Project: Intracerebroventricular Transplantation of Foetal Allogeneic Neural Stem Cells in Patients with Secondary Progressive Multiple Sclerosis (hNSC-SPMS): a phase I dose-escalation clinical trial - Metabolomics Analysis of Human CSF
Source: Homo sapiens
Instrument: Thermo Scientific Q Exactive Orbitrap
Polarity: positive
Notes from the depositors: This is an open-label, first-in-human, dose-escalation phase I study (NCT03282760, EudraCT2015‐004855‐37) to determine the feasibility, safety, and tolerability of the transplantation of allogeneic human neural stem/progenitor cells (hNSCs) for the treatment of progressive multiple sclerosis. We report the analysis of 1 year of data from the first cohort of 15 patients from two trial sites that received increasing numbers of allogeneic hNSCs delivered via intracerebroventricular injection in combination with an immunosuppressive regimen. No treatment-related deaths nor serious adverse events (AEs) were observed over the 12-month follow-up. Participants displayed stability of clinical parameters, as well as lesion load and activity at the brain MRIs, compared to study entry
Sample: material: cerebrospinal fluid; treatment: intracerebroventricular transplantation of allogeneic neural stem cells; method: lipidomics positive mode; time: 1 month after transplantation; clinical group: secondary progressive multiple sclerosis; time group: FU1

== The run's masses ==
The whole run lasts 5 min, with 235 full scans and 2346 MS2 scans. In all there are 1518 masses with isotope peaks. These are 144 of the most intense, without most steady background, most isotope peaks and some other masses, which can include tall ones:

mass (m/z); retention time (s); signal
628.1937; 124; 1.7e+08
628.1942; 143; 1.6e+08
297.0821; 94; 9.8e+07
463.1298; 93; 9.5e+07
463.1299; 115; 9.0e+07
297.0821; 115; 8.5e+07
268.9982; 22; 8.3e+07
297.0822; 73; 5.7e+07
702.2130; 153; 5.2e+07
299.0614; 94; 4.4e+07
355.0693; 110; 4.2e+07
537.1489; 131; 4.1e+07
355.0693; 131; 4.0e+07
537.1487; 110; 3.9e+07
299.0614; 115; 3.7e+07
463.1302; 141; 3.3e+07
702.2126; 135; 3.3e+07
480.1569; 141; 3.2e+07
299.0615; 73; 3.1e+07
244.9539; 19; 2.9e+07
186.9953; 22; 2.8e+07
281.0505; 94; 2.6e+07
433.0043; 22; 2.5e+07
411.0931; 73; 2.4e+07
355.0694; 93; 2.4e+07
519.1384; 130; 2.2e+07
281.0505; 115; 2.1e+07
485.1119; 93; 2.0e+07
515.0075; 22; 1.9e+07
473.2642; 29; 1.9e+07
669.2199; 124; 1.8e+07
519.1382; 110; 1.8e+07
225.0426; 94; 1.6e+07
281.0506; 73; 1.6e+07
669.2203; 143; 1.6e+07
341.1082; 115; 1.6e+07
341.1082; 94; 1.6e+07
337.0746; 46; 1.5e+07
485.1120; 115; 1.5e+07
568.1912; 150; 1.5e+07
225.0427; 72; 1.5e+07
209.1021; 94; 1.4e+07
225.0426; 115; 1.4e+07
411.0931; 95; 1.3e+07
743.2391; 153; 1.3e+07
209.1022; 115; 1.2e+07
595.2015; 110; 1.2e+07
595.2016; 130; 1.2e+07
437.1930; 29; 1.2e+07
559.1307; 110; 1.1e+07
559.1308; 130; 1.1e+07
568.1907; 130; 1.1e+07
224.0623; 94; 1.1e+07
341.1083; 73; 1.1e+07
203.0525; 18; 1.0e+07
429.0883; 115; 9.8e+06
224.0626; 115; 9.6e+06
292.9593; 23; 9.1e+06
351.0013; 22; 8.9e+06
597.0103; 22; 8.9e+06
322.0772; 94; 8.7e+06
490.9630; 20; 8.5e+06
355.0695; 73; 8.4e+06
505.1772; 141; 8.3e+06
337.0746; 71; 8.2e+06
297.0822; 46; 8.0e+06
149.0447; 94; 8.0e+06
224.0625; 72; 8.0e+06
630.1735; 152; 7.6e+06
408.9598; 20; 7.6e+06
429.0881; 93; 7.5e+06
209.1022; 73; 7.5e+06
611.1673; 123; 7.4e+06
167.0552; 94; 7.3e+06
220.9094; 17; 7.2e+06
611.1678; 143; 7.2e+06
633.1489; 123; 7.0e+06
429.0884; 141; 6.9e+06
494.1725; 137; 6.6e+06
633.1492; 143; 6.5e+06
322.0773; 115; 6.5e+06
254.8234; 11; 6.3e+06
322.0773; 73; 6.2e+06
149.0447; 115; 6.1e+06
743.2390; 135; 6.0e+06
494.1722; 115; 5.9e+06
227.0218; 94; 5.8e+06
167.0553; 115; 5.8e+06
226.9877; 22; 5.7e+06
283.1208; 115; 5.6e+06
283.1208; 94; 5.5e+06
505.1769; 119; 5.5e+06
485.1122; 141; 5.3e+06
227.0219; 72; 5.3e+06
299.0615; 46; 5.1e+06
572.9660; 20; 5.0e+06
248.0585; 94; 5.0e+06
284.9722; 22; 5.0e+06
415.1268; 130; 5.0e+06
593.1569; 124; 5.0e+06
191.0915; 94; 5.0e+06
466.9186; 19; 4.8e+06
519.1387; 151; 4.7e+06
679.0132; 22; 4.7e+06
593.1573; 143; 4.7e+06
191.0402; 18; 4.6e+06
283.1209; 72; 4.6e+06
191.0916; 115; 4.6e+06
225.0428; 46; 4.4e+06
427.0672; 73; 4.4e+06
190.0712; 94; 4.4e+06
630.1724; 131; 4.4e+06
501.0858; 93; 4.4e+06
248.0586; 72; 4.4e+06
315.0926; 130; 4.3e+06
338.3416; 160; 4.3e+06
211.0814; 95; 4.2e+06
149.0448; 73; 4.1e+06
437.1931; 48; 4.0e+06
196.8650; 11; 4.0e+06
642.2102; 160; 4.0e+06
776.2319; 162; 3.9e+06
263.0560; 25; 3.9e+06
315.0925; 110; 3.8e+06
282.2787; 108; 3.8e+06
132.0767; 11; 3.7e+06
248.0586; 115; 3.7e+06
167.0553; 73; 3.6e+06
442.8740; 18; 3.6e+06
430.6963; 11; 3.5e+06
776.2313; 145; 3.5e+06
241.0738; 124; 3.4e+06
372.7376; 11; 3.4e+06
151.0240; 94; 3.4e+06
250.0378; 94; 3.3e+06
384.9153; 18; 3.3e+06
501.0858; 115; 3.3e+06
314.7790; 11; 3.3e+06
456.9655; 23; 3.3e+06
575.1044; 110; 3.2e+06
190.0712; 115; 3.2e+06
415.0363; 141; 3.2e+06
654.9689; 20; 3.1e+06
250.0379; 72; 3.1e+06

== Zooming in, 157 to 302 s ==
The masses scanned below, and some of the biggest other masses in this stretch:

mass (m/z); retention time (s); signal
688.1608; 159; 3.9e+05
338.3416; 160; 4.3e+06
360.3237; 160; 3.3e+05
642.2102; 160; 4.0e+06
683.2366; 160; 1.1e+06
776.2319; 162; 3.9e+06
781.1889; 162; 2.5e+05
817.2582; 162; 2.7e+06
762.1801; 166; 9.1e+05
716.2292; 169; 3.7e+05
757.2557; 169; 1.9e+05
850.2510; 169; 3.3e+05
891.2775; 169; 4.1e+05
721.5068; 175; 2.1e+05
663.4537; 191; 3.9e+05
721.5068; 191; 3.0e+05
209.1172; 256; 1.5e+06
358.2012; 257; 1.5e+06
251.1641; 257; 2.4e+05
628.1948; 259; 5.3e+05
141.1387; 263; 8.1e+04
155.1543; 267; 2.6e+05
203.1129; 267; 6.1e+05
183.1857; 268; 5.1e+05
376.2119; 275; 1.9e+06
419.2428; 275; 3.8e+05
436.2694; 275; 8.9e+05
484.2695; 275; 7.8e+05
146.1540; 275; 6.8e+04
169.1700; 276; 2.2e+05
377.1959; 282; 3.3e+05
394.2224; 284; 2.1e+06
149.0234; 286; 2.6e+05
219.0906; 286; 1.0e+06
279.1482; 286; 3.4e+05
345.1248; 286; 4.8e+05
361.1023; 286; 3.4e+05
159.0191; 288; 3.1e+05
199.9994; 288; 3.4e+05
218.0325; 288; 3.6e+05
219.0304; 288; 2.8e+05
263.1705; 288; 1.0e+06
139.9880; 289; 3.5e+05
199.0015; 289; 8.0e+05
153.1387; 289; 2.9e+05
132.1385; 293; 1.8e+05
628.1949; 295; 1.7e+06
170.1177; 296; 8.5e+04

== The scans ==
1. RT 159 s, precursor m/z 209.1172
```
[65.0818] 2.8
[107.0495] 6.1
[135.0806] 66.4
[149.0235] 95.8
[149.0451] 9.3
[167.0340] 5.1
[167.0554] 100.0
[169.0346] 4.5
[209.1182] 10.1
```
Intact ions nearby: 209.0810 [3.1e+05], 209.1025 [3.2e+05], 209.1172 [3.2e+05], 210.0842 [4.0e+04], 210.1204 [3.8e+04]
Tentative composition C12H17O3+. May be an in-source fragment. Some main peaks are unassigned, so the spectrum may be mixed. The spectrum may be mixed.

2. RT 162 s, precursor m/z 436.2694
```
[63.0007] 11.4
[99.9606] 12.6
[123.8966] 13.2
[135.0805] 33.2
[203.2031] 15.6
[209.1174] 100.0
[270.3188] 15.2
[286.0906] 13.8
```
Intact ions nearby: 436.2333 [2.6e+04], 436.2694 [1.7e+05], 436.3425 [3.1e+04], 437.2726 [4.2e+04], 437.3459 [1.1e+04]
Tentative composition C24H38NO6+.
Annotated peaks:
209.1174 = C12H17O3+
135.0805 = C9H11O+

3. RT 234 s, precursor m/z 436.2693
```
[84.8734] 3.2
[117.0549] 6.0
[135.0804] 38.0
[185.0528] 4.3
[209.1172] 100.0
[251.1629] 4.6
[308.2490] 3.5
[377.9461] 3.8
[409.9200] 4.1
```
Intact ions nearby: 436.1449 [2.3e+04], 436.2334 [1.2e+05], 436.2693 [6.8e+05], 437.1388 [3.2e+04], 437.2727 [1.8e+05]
Likely CC(C)OCC(O)COc1ccc(C(C)(C)c2ccc(OCC(O)CO)cc2)cc1 (C24H34O6, [M+NH4]+). Likely class: Benzene and substituted derivatives.
Candidates for C24H34O6 [M+NH4]+, with the chance of each:
CC(C)OCC(O)COc1ccc(C(C)(C)c2ccc(OCC(O)CO)cc2)cc1, p=78%
other, p=22%
Annotated peaks:
209.1172 = C12H17O3+
135.0804 = C9H11O+
117.0549 = C5H9O3+

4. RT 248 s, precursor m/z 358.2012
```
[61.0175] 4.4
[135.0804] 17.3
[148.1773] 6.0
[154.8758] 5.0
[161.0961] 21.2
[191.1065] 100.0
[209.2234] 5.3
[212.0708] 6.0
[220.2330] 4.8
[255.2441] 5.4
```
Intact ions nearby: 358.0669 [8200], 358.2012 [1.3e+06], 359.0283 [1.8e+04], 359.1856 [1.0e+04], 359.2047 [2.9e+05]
Likely Bisphenol A diglycidyl ether, CC(C)(c1ccc(OCC2CO2)cc1)c1ccc(OCC2CO2)cc1 (C21H24O4, [M+NH4]+).
Candidates for C21H24O4 [M+NH4]+, with the chance of each:
Bisphenol A diglycidyl ether, CC(C)(c1ccc(OCC2CO2)cc1)c1ccc(OCC2CO2)cc1, p=87%
other, p=13%
Annotated peaks:
212.0708 = C13H10NO2+
191.1065 = C12H15O2+
161.0961 = C11H13O+
135.0804 = C9H11O+

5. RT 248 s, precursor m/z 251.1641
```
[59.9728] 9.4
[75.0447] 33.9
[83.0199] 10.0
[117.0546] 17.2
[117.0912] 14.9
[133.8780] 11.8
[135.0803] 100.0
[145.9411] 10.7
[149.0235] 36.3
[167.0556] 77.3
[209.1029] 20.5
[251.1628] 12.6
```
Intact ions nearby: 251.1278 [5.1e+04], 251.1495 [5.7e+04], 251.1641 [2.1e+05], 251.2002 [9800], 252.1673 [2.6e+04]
Tentative composition C15H23O3+.

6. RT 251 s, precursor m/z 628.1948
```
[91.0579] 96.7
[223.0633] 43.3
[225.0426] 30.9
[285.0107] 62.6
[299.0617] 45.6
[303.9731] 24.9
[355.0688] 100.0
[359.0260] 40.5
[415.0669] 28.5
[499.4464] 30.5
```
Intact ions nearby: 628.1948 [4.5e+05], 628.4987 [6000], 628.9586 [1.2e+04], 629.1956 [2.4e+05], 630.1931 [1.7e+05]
Reads as siloxane background ion.

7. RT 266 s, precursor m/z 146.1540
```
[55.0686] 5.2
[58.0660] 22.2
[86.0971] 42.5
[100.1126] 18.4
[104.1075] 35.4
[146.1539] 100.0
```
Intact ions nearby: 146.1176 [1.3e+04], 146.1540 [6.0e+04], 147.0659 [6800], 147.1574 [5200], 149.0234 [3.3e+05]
Likely formula C8H19NO ([M+H]+, ion C8H20NO+). Likely class: Organonitrogen compounds.
Candidates for C8H19NO [M+H]+, with the chance of each:
N-ethyl-N-propylpropan-1-amine oxide, CCC[N+]([O-])(CC)CCC, p=31%
CCCC[N+](C)([O-])CCC (in silico), p=6%
other, p=63%
Annotated peaks:
146.1539 = C8H20NO+ (precursor)
104.1075 = C5H14NO+ (C3H6 lost)
100.1126 = C6H14N+ (C2H6O lost)
86.0971 = C5H12N+ (C3H8O lost)
58.0660 = C3H8N+ (C5H12O lost)

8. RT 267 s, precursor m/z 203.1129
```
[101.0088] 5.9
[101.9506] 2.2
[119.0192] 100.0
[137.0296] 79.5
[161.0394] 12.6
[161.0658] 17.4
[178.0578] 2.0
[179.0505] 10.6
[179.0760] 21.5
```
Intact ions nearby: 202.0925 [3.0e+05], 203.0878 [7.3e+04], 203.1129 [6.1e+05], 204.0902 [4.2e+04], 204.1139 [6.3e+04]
Reads as magnesium adduct ion (MgC8H19O4+).

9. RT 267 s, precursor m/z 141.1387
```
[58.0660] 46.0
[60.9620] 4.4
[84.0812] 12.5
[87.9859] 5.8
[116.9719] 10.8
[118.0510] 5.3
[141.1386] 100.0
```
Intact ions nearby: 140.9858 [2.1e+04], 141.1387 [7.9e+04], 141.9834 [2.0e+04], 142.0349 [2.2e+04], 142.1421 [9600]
Likely formula C8H16N2 ([M+H]+, ion C8H17N2+).
Annotated peaks:
141.1386 = C8H17N2+ (precursor)
84.0812 = C5H10N+ (C3H7N lost)
58.0660 = C3H8N+ (C5H9N lost)

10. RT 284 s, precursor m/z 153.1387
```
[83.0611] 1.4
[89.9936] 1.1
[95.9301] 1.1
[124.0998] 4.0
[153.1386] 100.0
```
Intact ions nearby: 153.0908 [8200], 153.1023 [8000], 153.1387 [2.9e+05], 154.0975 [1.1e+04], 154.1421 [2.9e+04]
The ion is C9H17N2+.
Annotated peaks:
153.1386 = C9H17N2+ (precursor)
83.0611 = C4H7N2+ (C5H10 lost)

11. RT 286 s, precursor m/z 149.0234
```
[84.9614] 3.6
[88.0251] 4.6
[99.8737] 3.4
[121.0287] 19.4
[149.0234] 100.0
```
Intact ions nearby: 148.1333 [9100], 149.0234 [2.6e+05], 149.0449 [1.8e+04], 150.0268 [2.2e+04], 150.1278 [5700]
The ion is C8H5O3+.
Annotated peaks:
149.0234 = C8H5O3+ (precursor)
121.0287 = C7H5O2+ (CO lost)

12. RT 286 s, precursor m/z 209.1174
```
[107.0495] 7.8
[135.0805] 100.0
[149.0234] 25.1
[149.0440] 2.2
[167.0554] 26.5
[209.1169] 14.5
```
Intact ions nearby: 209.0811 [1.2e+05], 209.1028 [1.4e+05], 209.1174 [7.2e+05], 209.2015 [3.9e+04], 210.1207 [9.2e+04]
The ion is C12H17O3+. May be an in-source fragment.
Annotated peaks:
209.1169 = C12H17O3+ (precursor)
135.0805 = C9H11O+ (C3H6O2 lost)
107.0495 = C7H7O+

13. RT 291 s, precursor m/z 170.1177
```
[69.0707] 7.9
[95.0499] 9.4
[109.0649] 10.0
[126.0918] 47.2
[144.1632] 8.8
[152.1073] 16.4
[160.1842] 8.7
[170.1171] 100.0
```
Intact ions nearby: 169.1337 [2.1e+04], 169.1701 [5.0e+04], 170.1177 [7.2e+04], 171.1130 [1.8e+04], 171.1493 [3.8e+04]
The ion is C9H16NO2+.
Annotated peaks:
170.1171 = C9H16NO2+ (precursor)
152.1073 = C9H14NO+ (H2O lost)
126.0918 = C7H12NO+ (C2H4O lost)
109.0649 = C7H9O+ (C2H7NO lost)
95.0499 = C6H7O+ (C3H9NO lost)
69.0707 = C5H9+

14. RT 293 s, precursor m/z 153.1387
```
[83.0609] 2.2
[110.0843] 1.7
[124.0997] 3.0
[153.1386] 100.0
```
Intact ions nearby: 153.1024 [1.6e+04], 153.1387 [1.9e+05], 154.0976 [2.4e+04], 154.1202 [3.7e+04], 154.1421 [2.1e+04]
The ion is C9H17N2+.
Annotated peaks:
153.1386 = C9H17N2+ (precursor)
83.0609 = C4H7N2+ (C5H10 lost)

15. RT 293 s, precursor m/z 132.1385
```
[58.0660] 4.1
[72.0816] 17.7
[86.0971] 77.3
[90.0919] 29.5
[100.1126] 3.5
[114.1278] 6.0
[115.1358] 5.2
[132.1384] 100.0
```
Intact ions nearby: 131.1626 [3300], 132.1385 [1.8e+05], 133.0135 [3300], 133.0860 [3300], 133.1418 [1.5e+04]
The ion is C7H18NO+.
Annotated peaks:
132.1384 = C7H18NO+ (precursor)
114.1278 = C7H16N+ (H2O lost)
100.1126 = C6H14N+ (CH4O lost)
90.0919 = C4H12NO+ (C3H6 lost)
86.0971 = C5H12N+ (C2H6O lost)
72.0816 = C4H10N+ (C3H8O lost)
58.0660 = C3H8N+ (C4H10O lost)

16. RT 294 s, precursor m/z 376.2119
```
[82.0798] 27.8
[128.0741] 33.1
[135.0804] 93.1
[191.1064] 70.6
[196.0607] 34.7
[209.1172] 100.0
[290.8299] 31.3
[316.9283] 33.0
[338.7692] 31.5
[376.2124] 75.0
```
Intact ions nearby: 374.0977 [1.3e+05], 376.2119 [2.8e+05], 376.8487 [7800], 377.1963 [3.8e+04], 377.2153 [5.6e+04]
The ion is C21H30NO5+. Likely class: Benzene and substituted derivatives.
Annotated peaks:
376.2124 = C21H30NO5+ (precursor)
209.1172 = C12H17O3+
196.0607 = C9H10NO4+
191.1064 = C12H15O2+
135.0804 = C9H11O+

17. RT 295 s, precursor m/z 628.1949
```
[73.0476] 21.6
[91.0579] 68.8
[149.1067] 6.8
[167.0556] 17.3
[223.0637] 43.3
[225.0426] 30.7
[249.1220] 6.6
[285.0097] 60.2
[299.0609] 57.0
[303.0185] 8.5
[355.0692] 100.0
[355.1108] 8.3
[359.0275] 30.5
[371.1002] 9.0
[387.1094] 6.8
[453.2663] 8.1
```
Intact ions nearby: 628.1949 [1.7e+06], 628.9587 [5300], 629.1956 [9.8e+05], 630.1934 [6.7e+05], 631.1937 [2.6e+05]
Reads as siloxane background ion.

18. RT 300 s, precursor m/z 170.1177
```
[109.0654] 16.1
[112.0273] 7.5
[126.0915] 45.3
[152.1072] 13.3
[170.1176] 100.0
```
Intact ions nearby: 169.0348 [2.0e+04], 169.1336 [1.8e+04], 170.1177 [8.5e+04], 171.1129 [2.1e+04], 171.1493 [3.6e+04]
The ion is C9H16NO2+.
Annotated peaks:
170.1176 = C9H16NO2+ (precursor)
152.1072 = C9H14NO+ (H2O lost)
126.0915 = C7H12NO+ (C2H4O lost)
109.0654 = C7H9O+ (C2H7NO lost)

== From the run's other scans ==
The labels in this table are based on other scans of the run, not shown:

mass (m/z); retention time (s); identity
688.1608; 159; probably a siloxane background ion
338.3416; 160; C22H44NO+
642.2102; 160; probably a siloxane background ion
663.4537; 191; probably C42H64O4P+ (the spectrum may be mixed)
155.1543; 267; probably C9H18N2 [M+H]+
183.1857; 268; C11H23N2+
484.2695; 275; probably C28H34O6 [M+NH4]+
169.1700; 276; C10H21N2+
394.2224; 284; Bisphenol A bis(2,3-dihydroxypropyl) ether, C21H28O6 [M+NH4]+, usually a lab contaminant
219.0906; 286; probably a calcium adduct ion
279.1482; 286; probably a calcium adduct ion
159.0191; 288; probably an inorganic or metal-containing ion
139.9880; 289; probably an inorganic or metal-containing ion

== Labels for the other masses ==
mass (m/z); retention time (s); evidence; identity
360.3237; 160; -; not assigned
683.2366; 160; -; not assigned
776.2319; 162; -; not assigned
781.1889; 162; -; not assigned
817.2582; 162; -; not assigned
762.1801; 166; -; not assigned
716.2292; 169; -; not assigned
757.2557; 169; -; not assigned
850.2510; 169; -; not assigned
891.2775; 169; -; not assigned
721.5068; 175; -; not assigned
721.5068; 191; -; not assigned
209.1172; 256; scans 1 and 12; tentatively C12H17O3+ (the spectrum may be mixed)
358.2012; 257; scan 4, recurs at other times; likely Bisphenol A diglycidyl ether, C21H24O4 [M+NH4]+, usually a lab contaminant (perhaps background, or a peak's tail)
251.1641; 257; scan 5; tentatively C15H23O3+
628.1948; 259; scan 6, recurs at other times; probably a siloxane background ion (perhaps background, or a peak's tail)
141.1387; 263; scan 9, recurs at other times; probably C8H16N2 [M+H]+ (perhaps background, or a peak's tail)
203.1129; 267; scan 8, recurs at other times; probably a magnesium adduct ion (perhaps background, or a peak's tail)
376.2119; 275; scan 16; C21H30NO5+
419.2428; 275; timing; probably [M+H]+ of the molecule that gives 436.2694 (C24H34O6), usually a lab contaminant
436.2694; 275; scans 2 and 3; likely CC(C)OCC(O)COc1ccc(C(C)(C)c2ccc(OCC(O)CO)cc2)cc1, C24H34O6 [M+NH4]+, usually a lab contaminant
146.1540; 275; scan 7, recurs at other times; probably C8H19NO [M+H]+ (perhaps background, or a peak's tail)
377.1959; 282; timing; probably [M+H]+ of the molecule that gives 394.2224 (Bisphenol A bis(2,3-dihydroxypropyl) ether), usually a lab contaminant
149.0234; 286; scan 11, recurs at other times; C8H5O3+ (perhaps background, or a peak's tail)
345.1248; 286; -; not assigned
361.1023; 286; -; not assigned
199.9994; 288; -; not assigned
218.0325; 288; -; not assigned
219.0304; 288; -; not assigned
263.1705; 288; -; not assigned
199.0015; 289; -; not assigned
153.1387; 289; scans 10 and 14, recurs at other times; C9H17N2+ (perhaps background, or a peak's tail)
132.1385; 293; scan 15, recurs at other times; C7H18NO+ (perhaps background, or a peak's tail)
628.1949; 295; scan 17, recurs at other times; probably a siloxane background ion (perhaps background, or a peak's tail)
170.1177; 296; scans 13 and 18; C9H16NO2+

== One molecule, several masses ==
- At 275 s, 2 masses probably come from one molecule, likely CC(C)OCC(O)COc1ccc(C(C)(C)c2ccc(OCC(O)CO)cc2)cc1 (C24H34O6), usually a lab contaminant: 436.2694 [M+NH4]+ and 419.2428 [M+H]+.
- At 284 s, 2 masses probably come from one molecule, Bisphenol A bis(2,3-dihydroxypropyl) ether (C21H28O6), usually a lab contaminant: 394.2224 [M+NH4]+ and 377.1959 [M+H]+.